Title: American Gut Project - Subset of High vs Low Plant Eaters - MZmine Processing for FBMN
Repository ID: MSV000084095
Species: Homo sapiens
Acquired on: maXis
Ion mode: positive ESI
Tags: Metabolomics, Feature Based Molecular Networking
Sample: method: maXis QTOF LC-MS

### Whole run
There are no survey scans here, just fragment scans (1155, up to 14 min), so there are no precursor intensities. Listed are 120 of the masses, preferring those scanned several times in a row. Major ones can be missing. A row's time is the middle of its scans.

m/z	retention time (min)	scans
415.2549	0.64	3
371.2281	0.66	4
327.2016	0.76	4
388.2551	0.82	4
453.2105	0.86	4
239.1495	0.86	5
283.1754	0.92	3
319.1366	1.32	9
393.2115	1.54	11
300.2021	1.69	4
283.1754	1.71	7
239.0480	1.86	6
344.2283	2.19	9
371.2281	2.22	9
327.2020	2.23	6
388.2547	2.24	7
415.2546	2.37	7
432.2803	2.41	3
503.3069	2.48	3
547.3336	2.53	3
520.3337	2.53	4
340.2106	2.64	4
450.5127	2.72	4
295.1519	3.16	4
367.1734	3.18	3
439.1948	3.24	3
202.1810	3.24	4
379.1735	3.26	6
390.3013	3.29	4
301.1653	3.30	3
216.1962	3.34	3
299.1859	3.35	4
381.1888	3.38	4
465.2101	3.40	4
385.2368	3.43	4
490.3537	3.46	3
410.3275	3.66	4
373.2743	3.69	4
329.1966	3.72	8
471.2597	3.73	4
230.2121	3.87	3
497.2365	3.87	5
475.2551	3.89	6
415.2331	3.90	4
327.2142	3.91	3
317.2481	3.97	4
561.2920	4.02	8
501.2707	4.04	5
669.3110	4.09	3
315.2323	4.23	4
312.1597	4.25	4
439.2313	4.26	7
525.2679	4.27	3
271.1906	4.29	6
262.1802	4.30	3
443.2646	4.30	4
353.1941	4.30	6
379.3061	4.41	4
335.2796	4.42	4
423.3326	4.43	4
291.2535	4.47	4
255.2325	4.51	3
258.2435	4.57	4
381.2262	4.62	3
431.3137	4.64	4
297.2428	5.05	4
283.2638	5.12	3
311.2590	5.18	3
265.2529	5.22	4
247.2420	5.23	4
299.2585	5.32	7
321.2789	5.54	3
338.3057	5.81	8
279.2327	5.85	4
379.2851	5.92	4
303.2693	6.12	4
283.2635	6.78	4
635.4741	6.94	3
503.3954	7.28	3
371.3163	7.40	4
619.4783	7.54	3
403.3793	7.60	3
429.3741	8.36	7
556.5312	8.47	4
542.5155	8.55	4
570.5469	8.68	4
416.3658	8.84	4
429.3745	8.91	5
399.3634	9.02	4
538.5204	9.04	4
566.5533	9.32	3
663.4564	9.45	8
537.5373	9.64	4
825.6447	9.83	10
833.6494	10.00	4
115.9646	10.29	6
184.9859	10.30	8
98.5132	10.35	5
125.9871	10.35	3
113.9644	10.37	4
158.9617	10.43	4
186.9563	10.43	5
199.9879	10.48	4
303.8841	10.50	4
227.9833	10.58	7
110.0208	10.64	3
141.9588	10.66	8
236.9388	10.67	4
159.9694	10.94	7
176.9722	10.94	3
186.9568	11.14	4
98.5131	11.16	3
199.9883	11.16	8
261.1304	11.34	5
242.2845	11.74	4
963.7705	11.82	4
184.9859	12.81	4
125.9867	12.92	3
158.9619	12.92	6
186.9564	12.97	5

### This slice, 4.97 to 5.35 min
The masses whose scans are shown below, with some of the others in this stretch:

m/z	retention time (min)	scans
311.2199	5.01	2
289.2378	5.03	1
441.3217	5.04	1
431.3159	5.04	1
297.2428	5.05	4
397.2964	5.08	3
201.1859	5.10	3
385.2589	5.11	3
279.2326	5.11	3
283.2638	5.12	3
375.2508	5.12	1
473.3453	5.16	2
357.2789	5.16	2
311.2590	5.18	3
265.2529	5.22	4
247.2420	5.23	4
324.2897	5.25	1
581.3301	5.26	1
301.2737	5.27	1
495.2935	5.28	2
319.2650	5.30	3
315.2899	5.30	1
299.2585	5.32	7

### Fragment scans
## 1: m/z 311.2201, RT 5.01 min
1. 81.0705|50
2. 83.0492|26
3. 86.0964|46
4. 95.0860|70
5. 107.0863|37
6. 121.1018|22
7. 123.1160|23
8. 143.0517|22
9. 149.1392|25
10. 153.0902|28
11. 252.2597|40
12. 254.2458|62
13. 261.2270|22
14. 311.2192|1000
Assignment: Low-mass fragments fit 107.0863 C8H11+, 95.0860 C7H11+, 86.0964 C5H12N+, 81.0705 C6H9+.

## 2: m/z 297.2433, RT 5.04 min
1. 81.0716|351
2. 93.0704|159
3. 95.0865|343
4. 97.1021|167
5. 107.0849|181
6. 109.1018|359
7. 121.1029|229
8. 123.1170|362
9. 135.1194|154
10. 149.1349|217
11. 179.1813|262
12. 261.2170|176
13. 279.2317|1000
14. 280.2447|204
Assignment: Ion formula C18H33O3+; adduct and structure open. (p = 1.00).
Peak assignments: 279.2317 C18H31O2+ (loss of H2O) | 123.1170 C9H15+ | 109.1018 C8H13+ | 97.1021 C7H13+ | 95.0865 C7H11+ | 93.0704 C7H9+

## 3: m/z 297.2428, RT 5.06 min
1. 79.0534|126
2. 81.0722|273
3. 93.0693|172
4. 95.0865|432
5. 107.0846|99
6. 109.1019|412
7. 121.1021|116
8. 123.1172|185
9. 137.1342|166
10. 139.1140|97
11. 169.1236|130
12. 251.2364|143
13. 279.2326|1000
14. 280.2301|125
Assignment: Ion formula C18H33O3+; adduct and structure open. This scan alone may not settle the call. (p = 0.98).
Peak assignments: 279.2326 C18H31O2+ (loss of H2O) | 169.1236 C10H17O2+ | 123.1172 C9H15+ | 121.1021 C9H13+ | 109.1019 C8H13+ | 95.0865 C7H11+ | 93.0693 C7H9+

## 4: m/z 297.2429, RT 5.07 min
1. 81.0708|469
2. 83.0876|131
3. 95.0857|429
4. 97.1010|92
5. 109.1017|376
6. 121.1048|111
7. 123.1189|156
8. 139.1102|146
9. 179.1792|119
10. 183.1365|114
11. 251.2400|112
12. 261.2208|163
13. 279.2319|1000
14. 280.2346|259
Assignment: Ion formula C18H33O3+; adduct and structure open. (p = 1.00).
Peak assignments: 279.2319 C18H31O2+ (loss of H2O) | 179.1792 C13H23+ | 109.1017 C8H13+ | 97.1010 C7H13+ | 95.0857 C7H11+ | 81.0708 C6H9+

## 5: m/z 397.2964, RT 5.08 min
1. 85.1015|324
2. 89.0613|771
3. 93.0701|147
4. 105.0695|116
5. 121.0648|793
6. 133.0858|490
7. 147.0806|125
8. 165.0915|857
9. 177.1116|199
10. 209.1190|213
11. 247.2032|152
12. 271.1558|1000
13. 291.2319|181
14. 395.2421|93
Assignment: Likely formula C23H40O5 ([M+H]+, ion C23H41O5+). (p = 0.97).
Peak assignments: 291.2319 C19H31O2+ | 271.1558 C14H23O5+ | 209.1190 C12H17O3+ | 165.0915 C10H13O2+ | 147.0806 C10H11O+ | 121.0648 C8H9O+ | 105.0695 C8H9+ | 93.0701 C7H9+ | 85.1015 C6H13+
Candidates for C23H40O5 [M+H]+, with the chance of each: CCCCCCC(C)(C)c1ccc(OCCOCCOCCOCCO)cc1 (0.25) | nonoxynol 4, CCCCCCCCCc1ccc(OCCOCCOCCOCCO)cc1 (0.19) | none of these (0.56)

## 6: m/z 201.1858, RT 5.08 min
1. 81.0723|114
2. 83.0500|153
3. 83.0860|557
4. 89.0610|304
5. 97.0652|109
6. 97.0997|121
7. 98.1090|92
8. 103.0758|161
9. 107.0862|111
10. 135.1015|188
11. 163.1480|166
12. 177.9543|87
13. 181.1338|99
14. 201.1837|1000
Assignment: Low-mass fragments fit 103.0758 C5H11O2+, 83.0860 C6H11+.

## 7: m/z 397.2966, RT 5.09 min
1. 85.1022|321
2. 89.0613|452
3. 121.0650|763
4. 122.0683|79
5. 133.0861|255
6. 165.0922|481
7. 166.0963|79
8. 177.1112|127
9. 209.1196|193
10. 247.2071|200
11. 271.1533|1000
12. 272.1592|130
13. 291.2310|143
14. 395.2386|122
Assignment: Ion formula probably C23H41O5+. This scan alone may not settle the call.

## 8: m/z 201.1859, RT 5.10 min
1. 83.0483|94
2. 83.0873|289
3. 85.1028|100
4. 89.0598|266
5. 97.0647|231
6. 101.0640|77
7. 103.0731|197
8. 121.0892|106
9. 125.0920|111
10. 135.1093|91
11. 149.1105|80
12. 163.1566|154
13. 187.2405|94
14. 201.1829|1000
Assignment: Low-mass fragments fit 89.0598 C4H9O2+.

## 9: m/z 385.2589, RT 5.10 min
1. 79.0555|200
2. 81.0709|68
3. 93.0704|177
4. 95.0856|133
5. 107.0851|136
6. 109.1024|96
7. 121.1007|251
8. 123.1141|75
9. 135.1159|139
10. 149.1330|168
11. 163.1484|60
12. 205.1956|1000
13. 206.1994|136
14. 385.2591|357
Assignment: Ion formula probably C21H37O6+. This scan alone may not settle the call. (p = 0.86).
Peak assignments: 385.2591 C21H37O6+ precursor | 205.1956 C15H25+ | 163.1484 C12H19+ | 149.1330 C11H17+ | 121.1007 C9H13+ | 109.1024 C8H13+ | 107.0851 C8H11+ | 95.0856 C7H11+ | 93.0704 C7H9+ | 81.0709 C6H9+ | 79.0555 C6H7+

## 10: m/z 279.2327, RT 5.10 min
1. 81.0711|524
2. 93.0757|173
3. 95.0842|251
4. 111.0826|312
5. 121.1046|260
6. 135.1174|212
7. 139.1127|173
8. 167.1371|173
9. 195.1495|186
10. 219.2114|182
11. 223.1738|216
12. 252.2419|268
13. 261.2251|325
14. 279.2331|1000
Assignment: Ion formula C18H31O2+; adduct and structure open.

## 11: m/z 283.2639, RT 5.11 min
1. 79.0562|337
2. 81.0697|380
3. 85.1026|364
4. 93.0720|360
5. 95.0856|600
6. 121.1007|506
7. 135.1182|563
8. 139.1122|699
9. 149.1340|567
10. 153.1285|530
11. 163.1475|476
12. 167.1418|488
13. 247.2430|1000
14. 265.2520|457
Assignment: Ion formula C18H35O2+; adduct and structure open. This scan alone may not settle the call. (p = 0.98).
Peak assignments: 247.2430 C18H31+ (loss of 2 H2O) | 153.1285 C10H17O+ | 149.1340 C11H17+ | 139.1122 C9H15O+ | 135.1182 C10H15+ | 121.1007 C9H13+ | 95.0856 C7H11+ | 81.0697 C6H9+

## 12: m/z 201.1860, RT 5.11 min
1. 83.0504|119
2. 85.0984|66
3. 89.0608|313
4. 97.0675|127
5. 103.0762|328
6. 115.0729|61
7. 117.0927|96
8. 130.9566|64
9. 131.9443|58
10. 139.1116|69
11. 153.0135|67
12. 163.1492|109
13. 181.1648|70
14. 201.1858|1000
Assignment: Ion formula probably C12H25O2+.

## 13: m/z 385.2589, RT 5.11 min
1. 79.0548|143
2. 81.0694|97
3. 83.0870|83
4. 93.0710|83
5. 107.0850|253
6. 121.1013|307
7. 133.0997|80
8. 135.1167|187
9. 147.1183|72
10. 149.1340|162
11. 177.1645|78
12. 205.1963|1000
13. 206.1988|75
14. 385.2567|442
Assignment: Ion formula probably C21H37O6+. This scan alone may not settle the call. (p = 0.86).
Peak assignments: 385.2567 C21H37O6+ precursor | 205.1963 C15H25+ | 177.1645 C13H21+ | 147.1183 C11H15+ | 135.1167 C10H15+ | 121.1013 C9H13+ | 107.0850 C8H11+ | 93.0710 C7H9+ | 81.0694 C6H9+ | 79.0548 C6H7+

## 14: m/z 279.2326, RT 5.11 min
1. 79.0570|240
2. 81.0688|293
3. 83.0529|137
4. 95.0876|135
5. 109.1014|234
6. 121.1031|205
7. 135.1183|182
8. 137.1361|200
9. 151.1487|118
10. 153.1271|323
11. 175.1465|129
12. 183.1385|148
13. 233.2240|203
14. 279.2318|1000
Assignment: Ion formula C18H31O2+; adduct and structure open.

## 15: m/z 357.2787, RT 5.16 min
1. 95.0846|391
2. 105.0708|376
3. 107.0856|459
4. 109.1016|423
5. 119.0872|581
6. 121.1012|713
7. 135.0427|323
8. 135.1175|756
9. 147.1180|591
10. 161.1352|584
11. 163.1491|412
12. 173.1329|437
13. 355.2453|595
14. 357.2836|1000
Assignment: Low-mass fragments fit 173.1329 C13H17+, 163.1491 C12H19+, 147.1180 C11H15+, 135.1175 C10H15+, 121.1012 C9H13+, 109.1016 C8H13+, 107.0856 C8H11+, 105.0708 C8H9+.

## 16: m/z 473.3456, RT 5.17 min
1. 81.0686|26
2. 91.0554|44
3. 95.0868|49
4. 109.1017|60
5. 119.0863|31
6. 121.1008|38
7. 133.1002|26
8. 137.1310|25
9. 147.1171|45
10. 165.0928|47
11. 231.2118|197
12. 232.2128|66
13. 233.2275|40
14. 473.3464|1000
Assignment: Low-mass fragments fit 147.1171 C11H15+, 121.1008 C9H13+, 119.0863 C9H11+, 109.1017 C8H13+.

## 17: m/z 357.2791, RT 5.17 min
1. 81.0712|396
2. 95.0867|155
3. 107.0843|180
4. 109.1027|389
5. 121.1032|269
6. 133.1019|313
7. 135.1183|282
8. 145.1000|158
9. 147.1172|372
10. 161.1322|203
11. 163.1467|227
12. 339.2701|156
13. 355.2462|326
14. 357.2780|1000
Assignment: Ion formula C24H37O2+; adduct and structure open.

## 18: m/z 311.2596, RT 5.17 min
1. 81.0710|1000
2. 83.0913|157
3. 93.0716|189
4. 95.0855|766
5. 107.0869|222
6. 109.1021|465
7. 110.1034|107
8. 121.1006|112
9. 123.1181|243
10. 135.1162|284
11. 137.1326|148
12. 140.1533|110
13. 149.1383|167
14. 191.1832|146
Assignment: Ion formula probably C19H35O3+. This scan alone may not settle the call. (p = 0.87).
Peak assignments: 137.1326 C10H17+ | 123.1181 C9H15+ | 109.1021 C8H13+ | 95.0855 C7H11+ | 81.0710 C6H9+

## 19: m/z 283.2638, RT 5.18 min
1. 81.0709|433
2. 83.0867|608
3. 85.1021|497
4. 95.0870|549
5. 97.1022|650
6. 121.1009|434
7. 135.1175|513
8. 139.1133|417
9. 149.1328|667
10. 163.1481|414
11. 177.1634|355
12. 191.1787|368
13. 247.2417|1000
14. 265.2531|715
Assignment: Ion formula C18H35O2+; adduct and structure open. (p = 1.00).
Peak assignments: 265.2531 C18H33O+ (loss of H2O) | 247.2417 C18H31+ (loss of 2 H2O) | 149.1328 C11H17+ | 135.1175 C10H15+ | 121.1009 C9H13+ | 97.1022 C7H13+ | 85.1021 C6H13+ | 83.0867 C6H11+ | 81.0709 C6H9+

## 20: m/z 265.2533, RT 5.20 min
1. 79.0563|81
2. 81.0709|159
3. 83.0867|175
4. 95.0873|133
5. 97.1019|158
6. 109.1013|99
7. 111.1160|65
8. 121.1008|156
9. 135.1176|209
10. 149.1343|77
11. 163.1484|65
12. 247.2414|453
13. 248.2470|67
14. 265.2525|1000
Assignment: Ion formula C18H33O+; adduct and structure open. (p = 1.00). Likely class: Fatty Acyls.
Peak assignments: 265.2525 C18H33O+ precursor | 163.1484 C12H19+ | 135.1176 C10H15+ | 121.1008 C9H13+ | 109.1013 C8H13+ | 97.1019 C7H13+ | 83.0867 C6H11+ | 81.0709 C6H9+

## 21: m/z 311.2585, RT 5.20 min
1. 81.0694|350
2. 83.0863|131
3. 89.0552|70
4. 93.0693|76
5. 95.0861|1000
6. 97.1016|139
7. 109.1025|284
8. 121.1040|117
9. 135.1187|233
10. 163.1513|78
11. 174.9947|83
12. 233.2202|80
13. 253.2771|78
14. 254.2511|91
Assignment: Ion formula C19H35O3+; adduct and structure open. (p = 0.98). Likely class: Fatty Acyls. This scan alone may not settle the call.
Peak assignments: 109.1025 C8H13+ | 97.1016 C7H13+ | 95.0861 C7H11+ | 93.0693 C7H9+ | 83.0863 C6H11+ | 81.0694 C6H9+

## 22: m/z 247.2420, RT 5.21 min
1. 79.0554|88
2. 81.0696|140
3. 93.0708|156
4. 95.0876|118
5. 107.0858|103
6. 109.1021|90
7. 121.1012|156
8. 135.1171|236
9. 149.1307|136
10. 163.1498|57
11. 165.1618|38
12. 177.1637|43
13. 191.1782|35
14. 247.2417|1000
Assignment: Ion formula C18H31+; adduct and structure open. This scan alone may not settle the call. (p = 0.93).
Peak assignments: 247.2417 C18H31+ precursor | 177.1637 C13H21+ (loss of C5H10) | 135.1171 C10H15+ | 121.1012 C9H13+ | 109.1021 C8H13+ | 107.0858 C8H11+ | 93.0708 C7H9+ | 81.0696 C6H9+ | 79.0554 C6H7+

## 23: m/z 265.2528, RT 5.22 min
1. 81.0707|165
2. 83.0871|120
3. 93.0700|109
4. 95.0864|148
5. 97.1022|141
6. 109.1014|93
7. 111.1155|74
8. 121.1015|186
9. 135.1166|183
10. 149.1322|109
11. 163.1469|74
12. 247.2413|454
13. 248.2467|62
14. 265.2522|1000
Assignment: Ion formula C18H33O+; adduct and structure open. (p = 1.00). Likely class: Fatty Acyls.
Peak assignments: 265.2522 C18H33O+ precursor | 149.1322 C11H17+ | 135.1166 C10H15+ | 121.1015 C9H13+ | 109.1014 C8H13+ | 97.1022 C7H13+ | 95.0864 C7H11+ | 93.0700 C7H9+ | 81.0707 C6H9+

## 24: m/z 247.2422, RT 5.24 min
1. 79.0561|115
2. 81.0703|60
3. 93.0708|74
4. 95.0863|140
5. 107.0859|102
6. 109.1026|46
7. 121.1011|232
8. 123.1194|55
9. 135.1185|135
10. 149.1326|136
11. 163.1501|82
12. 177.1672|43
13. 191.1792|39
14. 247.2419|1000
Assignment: Ion formula C18H31+; adduct and structure open. This scan alone may not settle the call. (p = 0.98).
Peak assignments: 247.2419 C18H31+ precursor | 191.1792 C14H23+ (loss of C4H8) | 149.1326 C11H17+ (loss of C7H14) | 121.1011 C9H13+ | 107.0859 C8H11+ | 95.0863 C7H11+ | 93.0708 C7H9+ | 81.0703 C6H9+

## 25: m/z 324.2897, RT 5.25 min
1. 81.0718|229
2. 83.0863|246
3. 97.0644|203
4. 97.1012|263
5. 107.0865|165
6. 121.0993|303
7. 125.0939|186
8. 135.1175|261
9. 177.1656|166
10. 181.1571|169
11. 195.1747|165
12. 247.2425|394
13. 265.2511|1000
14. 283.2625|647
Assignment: Ion formula probably C20H38NO2+. This ion alone may not settle the call.

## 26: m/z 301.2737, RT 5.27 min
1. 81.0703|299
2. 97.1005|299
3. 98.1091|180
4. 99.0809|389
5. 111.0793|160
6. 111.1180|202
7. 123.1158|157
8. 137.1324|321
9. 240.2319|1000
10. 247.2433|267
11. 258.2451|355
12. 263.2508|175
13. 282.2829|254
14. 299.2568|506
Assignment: Ion formula probably C18H37O3+.

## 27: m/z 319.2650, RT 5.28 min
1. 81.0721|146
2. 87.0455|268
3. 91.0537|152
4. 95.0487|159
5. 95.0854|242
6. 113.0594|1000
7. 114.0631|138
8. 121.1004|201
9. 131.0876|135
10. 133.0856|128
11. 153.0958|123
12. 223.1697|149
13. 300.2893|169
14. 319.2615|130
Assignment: Ion formula probably C21H35O2+. This scan alone may not settle the call. (p = 0.68).
Peak assignments: 319.2615 C21H35O2+ precursor | 223.1697 C14H23O2+ (loss of C7H12) | 113.0594 C6H9O2+ | 95.0854 C7H11+ | 95.0487 C6H7O+ | 91.0537 C7H7+
Candidates for C21H34O2 [M+H]+, with the chance of each: 3alpha-hydroxy-5alpha-pregnan-20-one, CC(=O)C1CCC2C3CCC4CC(O)CCC4(C)C3CCC12C (0.21) | 5alpha-pregnan-20beta-ol-3-one, CC(O)C1CCC2C3CCC4CC(=O)CCC4(C)C3CCC12C (0.05) | CCC1(O)CCC2C3CCC4CC(=O)CCC4(C)C3CCC21C (0.03) | none of these (0.71)

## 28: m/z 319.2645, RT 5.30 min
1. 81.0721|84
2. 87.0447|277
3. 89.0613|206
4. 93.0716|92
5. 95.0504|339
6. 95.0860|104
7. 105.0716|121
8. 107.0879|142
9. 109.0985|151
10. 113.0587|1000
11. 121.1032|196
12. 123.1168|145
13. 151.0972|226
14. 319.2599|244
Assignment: Ion formula probably C21H35O2+. This scan alone may not settle the call.

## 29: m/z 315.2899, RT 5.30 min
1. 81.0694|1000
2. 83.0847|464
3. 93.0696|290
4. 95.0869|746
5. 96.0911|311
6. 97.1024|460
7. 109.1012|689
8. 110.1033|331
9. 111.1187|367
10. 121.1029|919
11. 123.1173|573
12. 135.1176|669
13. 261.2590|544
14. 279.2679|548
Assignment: Ion formula C19H39O3+; adduct and structure open. This scan alone may not settle the call.

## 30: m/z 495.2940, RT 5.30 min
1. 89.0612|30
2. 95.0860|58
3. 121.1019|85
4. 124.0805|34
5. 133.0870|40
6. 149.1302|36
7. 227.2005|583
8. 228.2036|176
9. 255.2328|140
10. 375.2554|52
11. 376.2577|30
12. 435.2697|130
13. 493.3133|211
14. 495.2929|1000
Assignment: Ion formula probably C25H44NaO8+. This scan alone may not settle the call. (p = 0.81).
Peak assignments: 495.2929 C25H44NaO8+ precursor | 375.2554 C23H35O4+ | 255.2328 C16H31O2+ | 227.2005 C14H27O2+ | 133.0870 C6H13O3+ | 121.1019 C9H13+ | 95.0860 C7H11+

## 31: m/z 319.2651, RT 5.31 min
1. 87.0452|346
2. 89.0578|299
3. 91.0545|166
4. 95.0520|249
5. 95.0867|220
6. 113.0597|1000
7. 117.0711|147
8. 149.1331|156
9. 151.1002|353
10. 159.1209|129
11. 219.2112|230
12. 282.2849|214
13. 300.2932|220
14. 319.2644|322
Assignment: Ion formula probably C21H35O2+. This scan alone may not settle the call. (p = 0.85).
Peak assignments: 319.2644 C21H35O2+ precursor | 219.2112 C16H27+ | 149.1331 C11H17+ | 117.0711 C9H9+ | 113.0597 C6H9O2+ | 95.0867 C7H11+ | 91.0545 C7H7+ | 87.0452 C4H7O2+

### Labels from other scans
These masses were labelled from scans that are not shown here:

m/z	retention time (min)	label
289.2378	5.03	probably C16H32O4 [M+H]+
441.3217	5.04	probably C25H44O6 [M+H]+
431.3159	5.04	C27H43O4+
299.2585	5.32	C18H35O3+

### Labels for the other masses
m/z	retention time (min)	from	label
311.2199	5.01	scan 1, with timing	probably [M+Na]+ of the molecule that gives 289.2378 (C16H32O4)
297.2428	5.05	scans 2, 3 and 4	C18H33O3+
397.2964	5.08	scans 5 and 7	probably C23H40O5 [M+H]+
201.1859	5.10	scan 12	tentatively C12H25O2+
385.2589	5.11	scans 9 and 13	tentatively C21H37O6+
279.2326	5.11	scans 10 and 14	probably C18H31O2+
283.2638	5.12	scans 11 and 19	probably C18H35O2+
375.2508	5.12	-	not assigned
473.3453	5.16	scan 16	not assigned
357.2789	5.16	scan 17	probably C24H37O2+
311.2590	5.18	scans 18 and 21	tentatively C19H35O3+
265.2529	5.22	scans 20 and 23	C18H33O+
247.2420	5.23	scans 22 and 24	probably C18H31+
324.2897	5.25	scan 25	tentatively C20H38NO2+
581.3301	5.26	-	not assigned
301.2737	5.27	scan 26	tentatively C18H37O3+
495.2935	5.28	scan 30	tentatively C25H44NaO8+
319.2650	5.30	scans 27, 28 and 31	tentatively C21H35O2+
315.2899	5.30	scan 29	probably C19H39O3+

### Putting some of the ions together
- At 5.03 min, 2 masses probably come from one molecule, C16H32O4: 289.2378 [M+H]+ and 311.2199 [M+Na]+.